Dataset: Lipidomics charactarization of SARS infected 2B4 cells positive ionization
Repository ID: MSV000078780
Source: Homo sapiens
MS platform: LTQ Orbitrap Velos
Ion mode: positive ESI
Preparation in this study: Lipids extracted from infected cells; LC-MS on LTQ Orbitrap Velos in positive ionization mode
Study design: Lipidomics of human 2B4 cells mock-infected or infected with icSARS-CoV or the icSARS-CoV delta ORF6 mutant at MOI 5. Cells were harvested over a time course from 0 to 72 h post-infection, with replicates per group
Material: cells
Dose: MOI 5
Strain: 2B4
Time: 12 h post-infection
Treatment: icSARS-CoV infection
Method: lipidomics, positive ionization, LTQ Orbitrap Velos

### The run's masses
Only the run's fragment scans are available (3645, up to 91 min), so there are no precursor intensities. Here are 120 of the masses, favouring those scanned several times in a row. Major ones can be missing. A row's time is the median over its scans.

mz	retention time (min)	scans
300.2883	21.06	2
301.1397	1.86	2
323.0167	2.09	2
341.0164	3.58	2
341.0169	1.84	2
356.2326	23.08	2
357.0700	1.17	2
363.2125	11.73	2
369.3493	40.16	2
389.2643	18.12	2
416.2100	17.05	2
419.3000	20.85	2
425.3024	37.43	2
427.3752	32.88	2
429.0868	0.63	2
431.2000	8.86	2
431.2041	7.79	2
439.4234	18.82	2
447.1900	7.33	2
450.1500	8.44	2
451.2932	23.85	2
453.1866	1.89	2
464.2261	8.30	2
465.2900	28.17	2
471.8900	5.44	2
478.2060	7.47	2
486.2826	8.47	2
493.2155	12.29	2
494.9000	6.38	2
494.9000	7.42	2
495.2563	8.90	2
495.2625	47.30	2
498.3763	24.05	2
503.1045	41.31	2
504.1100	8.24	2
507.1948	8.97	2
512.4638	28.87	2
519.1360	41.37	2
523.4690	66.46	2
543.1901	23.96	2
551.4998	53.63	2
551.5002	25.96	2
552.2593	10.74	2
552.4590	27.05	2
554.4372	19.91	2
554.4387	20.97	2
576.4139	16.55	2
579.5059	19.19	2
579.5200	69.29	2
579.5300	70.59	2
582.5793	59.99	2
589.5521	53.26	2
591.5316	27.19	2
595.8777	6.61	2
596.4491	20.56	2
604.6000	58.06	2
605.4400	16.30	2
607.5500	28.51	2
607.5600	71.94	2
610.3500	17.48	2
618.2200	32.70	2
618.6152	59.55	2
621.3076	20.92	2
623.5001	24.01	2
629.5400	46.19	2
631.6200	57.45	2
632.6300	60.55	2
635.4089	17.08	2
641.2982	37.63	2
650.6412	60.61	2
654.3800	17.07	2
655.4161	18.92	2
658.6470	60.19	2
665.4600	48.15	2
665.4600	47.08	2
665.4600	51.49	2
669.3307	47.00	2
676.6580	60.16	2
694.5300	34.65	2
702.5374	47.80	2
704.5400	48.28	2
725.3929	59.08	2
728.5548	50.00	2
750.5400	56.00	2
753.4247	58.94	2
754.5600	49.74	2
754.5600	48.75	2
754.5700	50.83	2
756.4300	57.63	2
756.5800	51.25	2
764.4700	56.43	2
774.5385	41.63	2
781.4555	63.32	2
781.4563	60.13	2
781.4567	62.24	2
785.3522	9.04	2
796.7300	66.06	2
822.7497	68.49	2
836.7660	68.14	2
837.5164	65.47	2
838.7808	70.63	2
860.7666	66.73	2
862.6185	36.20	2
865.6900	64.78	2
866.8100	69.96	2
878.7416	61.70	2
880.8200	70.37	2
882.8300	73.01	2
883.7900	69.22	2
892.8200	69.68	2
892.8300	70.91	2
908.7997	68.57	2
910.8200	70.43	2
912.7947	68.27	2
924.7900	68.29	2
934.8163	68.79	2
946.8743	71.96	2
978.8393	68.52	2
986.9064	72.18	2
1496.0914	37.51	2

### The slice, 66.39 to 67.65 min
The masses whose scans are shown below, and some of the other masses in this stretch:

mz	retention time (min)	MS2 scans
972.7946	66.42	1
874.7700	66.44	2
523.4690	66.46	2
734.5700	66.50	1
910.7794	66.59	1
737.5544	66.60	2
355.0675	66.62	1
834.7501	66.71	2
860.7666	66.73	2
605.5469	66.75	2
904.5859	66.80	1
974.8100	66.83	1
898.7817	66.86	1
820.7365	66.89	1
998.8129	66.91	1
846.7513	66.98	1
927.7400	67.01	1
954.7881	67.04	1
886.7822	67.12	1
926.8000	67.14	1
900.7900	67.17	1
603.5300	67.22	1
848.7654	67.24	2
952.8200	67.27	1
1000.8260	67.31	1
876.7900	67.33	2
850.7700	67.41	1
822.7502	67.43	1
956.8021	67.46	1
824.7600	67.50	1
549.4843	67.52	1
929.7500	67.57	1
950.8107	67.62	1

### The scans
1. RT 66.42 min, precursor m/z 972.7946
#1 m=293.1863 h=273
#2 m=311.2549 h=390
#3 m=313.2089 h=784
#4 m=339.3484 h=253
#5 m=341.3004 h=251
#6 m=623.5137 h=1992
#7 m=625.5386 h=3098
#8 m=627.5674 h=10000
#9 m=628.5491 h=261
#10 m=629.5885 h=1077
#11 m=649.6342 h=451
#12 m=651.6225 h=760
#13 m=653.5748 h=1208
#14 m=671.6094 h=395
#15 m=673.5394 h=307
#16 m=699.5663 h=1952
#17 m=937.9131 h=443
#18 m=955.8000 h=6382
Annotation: Tentative composition C63H106NO6+.
Assigned peaks: 623.5137 C45H67O+ | 625.5386 C38H73O6+ | 627.5674 C42H75O3+ | 629.5885 C45H75N+• | 699.5663 C48H75O3+

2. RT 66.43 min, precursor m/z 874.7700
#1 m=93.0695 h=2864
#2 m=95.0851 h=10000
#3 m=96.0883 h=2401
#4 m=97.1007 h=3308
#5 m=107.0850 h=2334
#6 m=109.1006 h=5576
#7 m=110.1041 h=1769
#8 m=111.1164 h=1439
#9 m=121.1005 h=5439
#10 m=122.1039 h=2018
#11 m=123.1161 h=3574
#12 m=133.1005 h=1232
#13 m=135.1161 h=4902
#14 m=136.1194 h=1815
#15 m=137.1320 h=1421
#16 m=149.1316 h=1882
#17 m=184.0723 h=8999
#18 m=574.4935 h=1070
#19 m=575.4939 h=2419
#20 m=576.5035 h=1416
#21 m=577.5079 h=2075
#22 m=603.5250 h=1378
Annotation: Low-mass fragments fit 149.1316 C11H17+, 137.1320 C10H17+, 135.1161 C10H15+, 133.1005 C10H13+, 123.1161 C9H15+, 121.1005 C9H13+, 111.1164 C8H15+, 109.1006 C8H13+, 107.0850 C8H11+, 97.1007 C7H13+, 95.0851 C7H11+, 93.0695 C7H9+.

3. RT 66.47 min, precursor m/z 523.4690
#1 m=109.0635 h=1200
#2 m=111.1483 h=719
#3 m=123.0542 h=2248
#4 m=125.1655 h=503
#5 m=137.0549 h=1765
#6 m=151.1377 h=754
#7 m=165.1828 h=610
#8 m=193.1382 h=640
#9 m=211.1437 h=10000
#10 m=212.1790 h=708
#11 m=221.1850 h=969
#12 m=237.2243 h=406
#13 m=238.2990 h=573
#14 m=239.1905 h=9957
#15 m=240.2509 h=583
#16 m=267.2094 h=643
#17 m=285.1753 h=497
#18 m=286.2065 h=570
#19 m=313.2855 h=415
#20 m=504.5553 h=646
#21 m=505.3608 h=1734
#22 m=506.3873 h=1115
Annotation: Composition C33H63O4+; not identified further. This scan alone may not settle the call.

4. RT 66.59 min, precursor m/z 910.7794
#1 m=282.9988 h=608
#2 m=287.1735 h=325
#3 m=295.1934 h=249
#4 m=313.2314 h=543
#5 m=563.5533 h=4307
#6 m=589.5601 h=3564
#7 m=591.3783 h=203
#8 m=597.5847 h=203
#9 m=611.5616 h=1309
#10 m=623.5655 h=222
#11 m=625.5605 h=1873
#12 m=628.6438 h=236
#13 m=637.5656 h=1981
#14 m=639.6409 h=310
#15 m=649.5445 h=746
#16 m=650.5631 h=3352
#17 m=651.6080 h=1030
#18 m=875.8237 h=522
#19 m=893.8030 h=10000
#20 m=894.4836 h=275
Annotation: Tentative composition C58H104NO6+.

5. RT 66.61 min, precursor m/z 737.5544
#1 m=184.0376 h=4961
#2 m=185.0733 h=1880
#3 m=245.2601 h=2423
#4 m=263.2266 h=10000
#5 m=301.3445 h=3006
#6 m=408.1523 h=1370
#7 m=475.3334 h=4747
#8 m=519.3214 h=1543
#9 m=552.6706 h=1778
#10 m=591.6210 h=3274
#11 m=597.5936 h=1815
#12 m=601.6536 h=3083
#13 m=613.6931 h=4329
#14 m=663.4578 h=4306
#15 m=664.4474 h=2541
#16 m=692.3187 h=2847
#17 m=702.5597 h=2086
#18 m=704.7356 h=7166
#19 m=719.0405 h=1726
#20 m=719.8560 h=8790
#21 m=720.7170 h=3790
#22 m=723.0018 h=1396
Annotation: Tentative composition C42H78N2O6P+. This scan alone may not settle the call.

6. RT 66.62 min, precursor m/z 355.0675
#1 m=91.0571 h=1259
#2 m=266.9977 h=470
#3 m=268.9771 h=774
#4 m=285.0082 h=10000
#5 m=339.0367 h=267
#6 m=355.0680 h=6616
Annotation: Reads as siloxane background ion.

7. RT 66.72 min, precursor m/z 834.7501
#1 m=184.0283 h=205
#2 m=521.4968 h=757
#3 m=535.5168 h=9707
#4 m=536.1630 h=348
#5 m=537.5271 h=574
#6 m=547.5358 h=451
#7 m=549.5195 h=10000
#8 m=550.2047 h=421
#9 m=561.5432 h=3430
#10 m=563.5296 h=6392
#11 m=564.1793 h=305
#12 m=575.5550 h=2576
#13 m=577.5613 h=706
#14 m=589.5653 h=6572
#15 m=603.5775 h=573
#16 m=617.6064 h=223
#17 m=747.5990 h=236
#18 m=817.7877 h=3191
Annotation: Composition C52H100NO6+; not identified further. This scan alone may not settle the call.

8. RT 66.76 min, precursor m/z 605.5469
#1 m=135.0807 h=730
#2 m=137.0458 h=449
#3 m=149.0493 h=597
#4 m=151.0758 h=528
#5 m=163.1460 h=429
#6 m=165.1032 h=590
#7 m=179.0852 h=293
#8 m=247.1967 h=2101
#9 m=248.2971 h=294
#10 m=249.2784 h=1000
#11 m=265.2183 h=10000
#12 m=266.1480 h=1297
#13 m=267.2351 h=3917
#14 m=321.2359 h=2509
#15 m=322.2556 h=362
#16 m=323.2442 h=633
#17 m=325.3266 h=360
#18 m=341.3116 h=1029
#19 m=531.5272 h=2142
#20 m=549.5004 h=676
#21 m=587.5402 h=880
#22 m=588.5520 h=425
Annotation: Composition C39H73O4+; not identified further. This scan alone may not settle the call.

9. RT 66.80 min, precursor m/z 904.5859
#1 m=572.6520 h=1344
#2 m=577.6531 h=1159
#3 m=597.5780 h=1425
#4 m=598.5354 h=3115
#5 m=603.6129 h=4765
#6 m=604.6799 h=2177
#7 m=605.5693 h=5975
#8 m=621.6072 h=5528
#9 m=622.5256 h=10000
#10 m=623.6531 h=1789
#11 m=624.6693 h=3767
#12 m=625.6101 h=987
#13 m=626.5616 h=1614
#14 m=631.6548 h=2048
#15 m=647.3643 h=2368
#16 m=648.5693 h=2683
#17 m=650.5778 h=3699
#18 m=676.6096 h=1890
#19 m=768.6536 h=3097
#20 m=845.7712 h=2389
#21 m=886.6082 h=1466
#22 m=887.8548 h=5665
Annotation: Tentative composition C47H87NO13P+.
Assigned peaks: 597.5780 C38H77O4+ | 598.5354 C36H72NO5+ | 625.6101 C40H81O4+ | 648.5693 C44H74NO2+

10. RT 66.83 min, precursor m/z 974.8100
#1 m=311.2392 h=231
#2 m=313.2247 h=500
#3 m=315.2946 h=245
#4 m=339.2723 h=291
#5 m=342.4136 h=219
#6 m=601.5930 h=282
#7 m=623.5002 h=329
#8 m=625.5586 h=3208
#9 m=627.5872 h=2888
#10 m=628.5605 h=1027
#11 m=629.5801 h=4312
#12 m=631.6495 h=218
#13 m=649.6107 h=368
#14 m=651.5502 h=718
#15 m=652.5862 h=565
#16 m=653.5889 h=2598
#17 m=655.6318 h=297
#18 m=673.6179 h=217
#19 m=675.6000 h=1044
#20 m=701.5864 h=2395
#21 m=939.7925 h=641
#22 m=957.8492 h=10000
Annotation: Tentative composition C63H108NO6+.

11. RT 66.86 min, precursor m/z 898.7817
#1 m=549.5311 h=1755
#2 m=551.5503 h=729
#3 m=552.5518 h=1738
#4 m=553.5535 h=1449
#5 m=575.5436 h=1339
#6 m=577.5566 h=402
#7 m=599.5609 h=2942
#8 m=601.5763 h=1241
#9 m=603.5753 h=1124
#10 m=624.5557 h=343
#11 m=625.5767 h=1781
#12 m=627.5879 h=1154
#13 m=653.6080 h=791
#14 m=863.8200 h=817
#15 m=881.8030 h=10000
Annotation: Tentative composition C57H104NO6+.

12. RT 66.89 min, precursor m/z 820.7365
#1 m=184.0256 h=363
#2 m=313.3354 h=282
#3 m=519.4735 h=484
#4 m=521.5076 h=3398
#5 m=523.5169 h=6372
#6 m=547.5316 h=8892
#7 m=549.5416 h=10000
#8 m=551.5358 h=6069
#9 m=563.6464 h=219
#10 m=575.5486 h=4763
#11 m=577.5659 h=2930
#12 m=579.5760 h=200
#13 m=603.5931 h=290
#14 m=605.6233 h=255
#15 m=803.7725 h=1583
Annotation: Tentative composition C51H98NO6+. This scan alone may not settle the call.

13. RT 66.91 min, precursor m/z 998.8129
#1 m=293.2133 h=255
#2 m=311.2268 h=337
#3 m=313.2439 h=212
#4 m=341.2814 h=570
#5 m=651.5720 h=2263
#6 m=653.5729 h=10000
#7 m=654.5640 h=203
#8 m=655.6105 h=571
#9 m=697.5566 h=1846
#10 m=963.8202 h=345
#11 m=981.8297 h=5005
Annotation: Composition C65H108NO6+; not identified further. Class: Glycerolipids. This scan alone may not settle the call.
Assigned peaks: 341.2814 C24H37O+ | 651.5720 C47H73N+• | 653.5729 C43H75NO3+•

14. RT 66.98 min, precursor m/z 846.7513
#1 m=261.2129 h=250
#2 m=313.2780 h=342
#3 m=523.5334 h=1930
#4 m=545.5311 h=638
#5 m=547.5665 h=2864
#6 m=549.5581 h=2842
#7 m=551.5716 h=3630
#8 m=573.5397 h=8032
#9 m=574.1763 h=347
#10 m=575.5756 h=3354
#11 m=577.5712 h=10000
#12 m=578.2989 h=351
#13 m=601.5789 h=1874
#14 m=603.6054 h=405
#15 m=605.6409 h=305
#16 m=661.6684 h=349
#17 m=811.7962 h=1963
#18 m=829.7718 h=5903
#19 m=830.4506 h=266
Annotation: Tentative composition C53H100NO6+.

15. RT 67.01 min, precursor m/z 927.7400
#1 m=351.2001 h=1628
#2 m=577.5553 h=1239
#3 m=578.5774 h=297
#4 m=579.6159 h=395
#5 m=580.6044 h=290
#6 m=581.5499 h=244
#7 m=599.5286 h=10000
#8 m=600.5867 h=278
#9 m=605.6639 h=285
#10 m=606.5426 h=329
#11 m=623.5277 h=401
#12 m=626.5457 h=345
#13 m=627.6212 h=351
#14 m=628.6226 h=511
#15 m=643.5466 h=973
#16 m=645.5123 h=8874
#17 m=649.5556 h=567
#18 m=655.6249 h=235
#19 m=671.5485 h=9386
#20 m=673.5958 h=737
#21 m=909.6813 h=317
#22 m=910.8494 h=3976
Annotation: Tentative composition C61H99O6+. This scan alone may not settle the call.

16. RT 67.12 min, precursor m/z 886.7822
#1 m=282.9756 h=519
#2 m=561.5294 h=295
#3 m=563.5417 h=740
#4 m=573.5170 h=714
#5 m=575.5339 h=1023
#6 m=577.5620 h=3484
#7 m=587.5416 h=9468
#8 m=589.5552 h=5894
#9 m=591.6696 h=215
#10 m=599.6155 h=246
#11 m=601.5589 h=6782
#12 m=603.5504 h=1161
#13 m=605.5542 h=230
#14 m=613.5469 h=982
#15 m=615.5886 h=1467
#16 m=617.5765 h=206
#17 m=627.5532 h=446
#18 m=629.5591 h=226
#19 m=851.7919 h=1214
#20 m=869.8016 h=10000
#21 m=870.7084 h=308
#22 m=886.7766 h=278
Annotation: Tentative composition C56H104NO6+.

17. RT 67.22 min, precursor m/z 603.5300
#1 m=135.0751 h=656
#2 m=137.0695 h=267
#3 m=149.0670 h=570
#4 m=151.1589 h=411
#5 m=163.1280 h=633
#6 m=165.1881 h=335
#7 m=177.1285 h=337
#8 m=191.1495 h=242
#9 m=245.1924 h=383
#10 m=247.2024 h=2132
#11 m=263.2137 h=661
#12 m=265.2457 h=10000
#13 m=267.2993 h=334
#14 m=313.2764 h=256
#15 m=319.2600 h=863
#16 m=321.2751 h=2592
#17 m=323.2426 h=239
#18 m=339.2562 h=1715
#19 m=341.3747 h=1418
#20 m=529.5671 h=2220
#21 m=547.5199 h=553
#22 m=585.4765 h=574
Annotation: Composition C39H71O4+; not identified further. This scan alone may not settle the call. Much of the strong signal is not assigned to this ion.

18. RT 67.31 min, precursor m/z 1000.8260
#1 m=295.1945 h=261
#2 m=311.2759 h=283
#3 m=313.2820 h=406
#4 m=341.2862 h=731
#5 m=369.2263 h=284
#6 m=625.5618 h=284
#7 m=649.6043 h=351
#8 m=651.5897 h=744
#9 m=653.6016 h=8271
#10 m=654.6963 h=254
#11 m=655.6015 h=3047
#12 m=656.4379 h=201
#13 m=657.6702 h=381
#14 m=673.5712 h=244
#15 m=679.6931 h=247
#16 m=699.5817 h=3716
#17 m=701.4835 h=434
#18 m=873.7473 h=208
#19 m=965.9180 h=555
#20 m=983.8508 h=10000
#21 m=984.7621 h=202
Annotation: Tentative composition C65H110NO6+.

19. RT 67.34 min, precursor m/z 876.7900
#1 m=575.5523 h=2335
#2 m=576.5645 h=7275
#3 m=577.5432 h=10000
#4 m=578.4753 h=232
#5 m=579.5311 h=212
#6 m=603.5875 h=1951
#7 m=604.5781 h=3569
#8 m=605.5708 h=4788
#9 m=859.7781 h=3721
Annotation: Tentative composition C55H104NO6+. What was isolated is the M+2 isotope of that ion.

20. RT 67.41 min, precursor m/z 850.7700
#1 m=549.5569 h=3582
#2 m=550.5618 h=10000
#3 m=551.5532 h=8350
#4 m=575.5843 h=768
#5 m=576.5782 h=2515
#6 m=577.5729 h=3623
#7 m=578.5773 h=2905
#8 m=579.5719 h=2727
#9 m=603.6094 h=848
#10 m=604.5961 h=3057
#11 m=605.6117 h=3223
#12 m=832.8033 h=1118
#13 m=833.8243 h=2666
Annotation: Tentative composition C53H102NO6+. What was isolated is the M+2 isotope of that ion.

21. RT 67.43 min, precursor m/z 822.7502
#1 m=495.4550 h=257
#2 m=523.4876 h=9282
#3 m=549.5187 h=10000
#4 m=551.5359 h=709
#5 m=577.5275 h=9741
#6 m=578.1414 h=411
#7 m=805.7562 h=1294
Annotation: Tentative composition C51H100NO6+.

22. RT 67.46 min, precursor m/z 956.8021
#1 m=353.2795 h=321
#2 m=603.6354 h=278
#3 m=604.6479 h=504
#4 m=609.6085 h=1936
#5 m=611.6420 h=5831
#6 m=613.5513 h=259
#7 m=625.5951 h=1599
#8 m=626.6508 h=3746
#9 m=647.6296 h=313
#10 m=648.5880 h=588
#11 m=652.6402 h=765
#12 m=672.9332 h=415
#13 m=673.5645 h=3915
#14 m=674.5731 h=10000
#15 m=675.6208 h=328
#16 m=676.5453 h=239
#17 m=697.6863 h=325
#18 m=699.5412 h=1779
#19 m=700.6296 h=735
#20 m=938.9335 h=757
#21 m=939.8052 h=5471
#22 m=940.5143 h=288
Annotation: Tentative composition C63H106NO5+. This scan alone may not settle the call.

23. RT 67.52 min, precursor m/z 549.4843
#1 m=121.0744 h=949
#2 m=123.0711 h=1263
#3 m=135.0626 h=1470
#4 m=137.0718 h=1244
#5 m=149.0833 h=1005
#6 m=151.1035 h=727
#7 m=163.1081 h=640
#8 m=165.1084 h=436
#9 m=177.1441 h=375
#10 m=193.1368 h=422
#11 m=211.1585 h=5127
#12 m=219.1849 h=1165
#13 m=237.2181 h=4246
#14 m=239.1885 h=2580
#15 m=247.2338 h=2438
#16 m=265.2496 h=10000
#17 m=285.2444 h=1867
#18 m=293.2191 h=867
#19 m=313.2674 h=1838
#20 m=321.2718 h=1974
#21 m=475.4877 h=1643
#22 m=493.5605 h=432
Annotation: Composition C35H65O4+; not identified further. This scan alone may not settle the call. Much of the strong signal is not assigned to this ion.

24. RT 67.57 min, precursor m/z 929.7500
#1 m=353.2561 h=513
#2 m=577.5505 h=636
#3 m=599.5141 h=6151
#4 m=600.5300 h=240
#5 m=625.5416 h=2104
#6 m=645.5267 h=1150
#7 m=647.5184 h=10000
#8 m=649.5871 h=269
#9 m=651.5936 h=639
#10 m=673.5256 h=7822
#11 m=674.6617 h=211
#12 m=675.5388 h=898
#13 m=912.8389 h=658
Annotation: Tentative composition C59H102NaO6+.
Assigned peaks: 647.5184 C38H72NaO6+

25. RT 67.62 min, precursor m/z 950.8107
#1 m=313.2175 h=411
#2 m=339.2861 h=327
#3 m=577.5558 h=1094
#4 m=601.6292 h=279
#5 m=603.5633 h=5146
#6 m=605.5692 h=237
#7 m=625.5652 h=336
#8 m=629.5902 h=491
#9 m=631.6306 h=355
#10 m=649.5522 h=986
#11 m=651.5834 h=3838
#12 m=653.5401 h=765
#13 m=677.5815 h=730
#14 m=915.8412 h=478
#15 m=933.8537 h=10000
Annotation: Composition C61H108NO6+; not identified further. This scan alone may not settle the call.

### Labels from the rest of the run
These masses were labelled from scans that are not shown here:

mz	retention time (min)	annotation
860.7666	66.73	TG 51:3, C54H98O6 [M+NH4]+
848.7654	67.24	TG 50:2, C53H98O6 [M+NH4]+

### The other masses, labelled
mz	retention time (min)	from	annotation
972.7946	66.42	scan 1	tentatively C63H106NO6+
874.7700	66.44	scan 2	unknown
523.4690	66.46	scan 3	probably C33H63O4+
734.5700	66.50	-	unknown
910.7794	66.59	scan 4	tentatively C58H104NO6+
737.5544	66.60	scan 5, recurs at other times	tentatively C42H78N2O6P+ (perhaps background, or a peak's tail)
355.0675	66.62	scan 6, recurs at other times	probably a siloxane background ion (perhaps background, or a peak's tail)
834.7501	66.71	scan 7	probably C52H100NO6+
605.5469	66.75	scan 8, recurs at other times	probably C39H73O4+ (perhaps background, or a peak's tail)
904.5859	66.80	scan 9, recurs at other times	tentatively C47H87NO13P+ (perhaps background, or a peak's tail)
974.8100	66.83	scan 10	tentatively C63H108NO6+
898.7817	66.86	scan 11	tentatively C57H104NO6+
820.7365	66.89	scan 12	tentatively C51H98NO6+
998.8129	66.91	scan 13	probably C65H108NO6+
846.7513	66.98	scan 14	tentatively C53H100NO6+
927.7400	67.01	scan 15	tentatively C61H99O6+
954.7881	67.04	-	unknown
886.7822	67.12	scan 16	tentatively C56H104NO6+
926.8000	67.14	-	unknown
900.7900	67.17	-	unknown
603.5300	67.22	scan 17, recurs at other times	probably C39H71O4+ (the spectrum may be mixed) (perhaps background, or a peak's tail)
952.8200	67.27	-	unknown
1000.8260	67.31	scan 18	tentatively C65H110NO6+
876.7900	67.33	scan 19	perhaps an isotope peak of C55H104NO6+
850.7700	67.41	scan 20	perhaps an isotope peak of C53H102NO6+
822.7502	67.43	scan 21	tentatively C51H100NO6+
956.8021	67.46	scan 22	tentatively C63H106NO5+
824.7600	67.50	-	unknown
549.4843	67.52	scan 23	probably C35H65O4+ (the spectrum may be mixed)
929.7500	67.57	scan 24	tentatively C59H102NaO6+
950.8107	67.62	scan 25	probably C61H108NO6+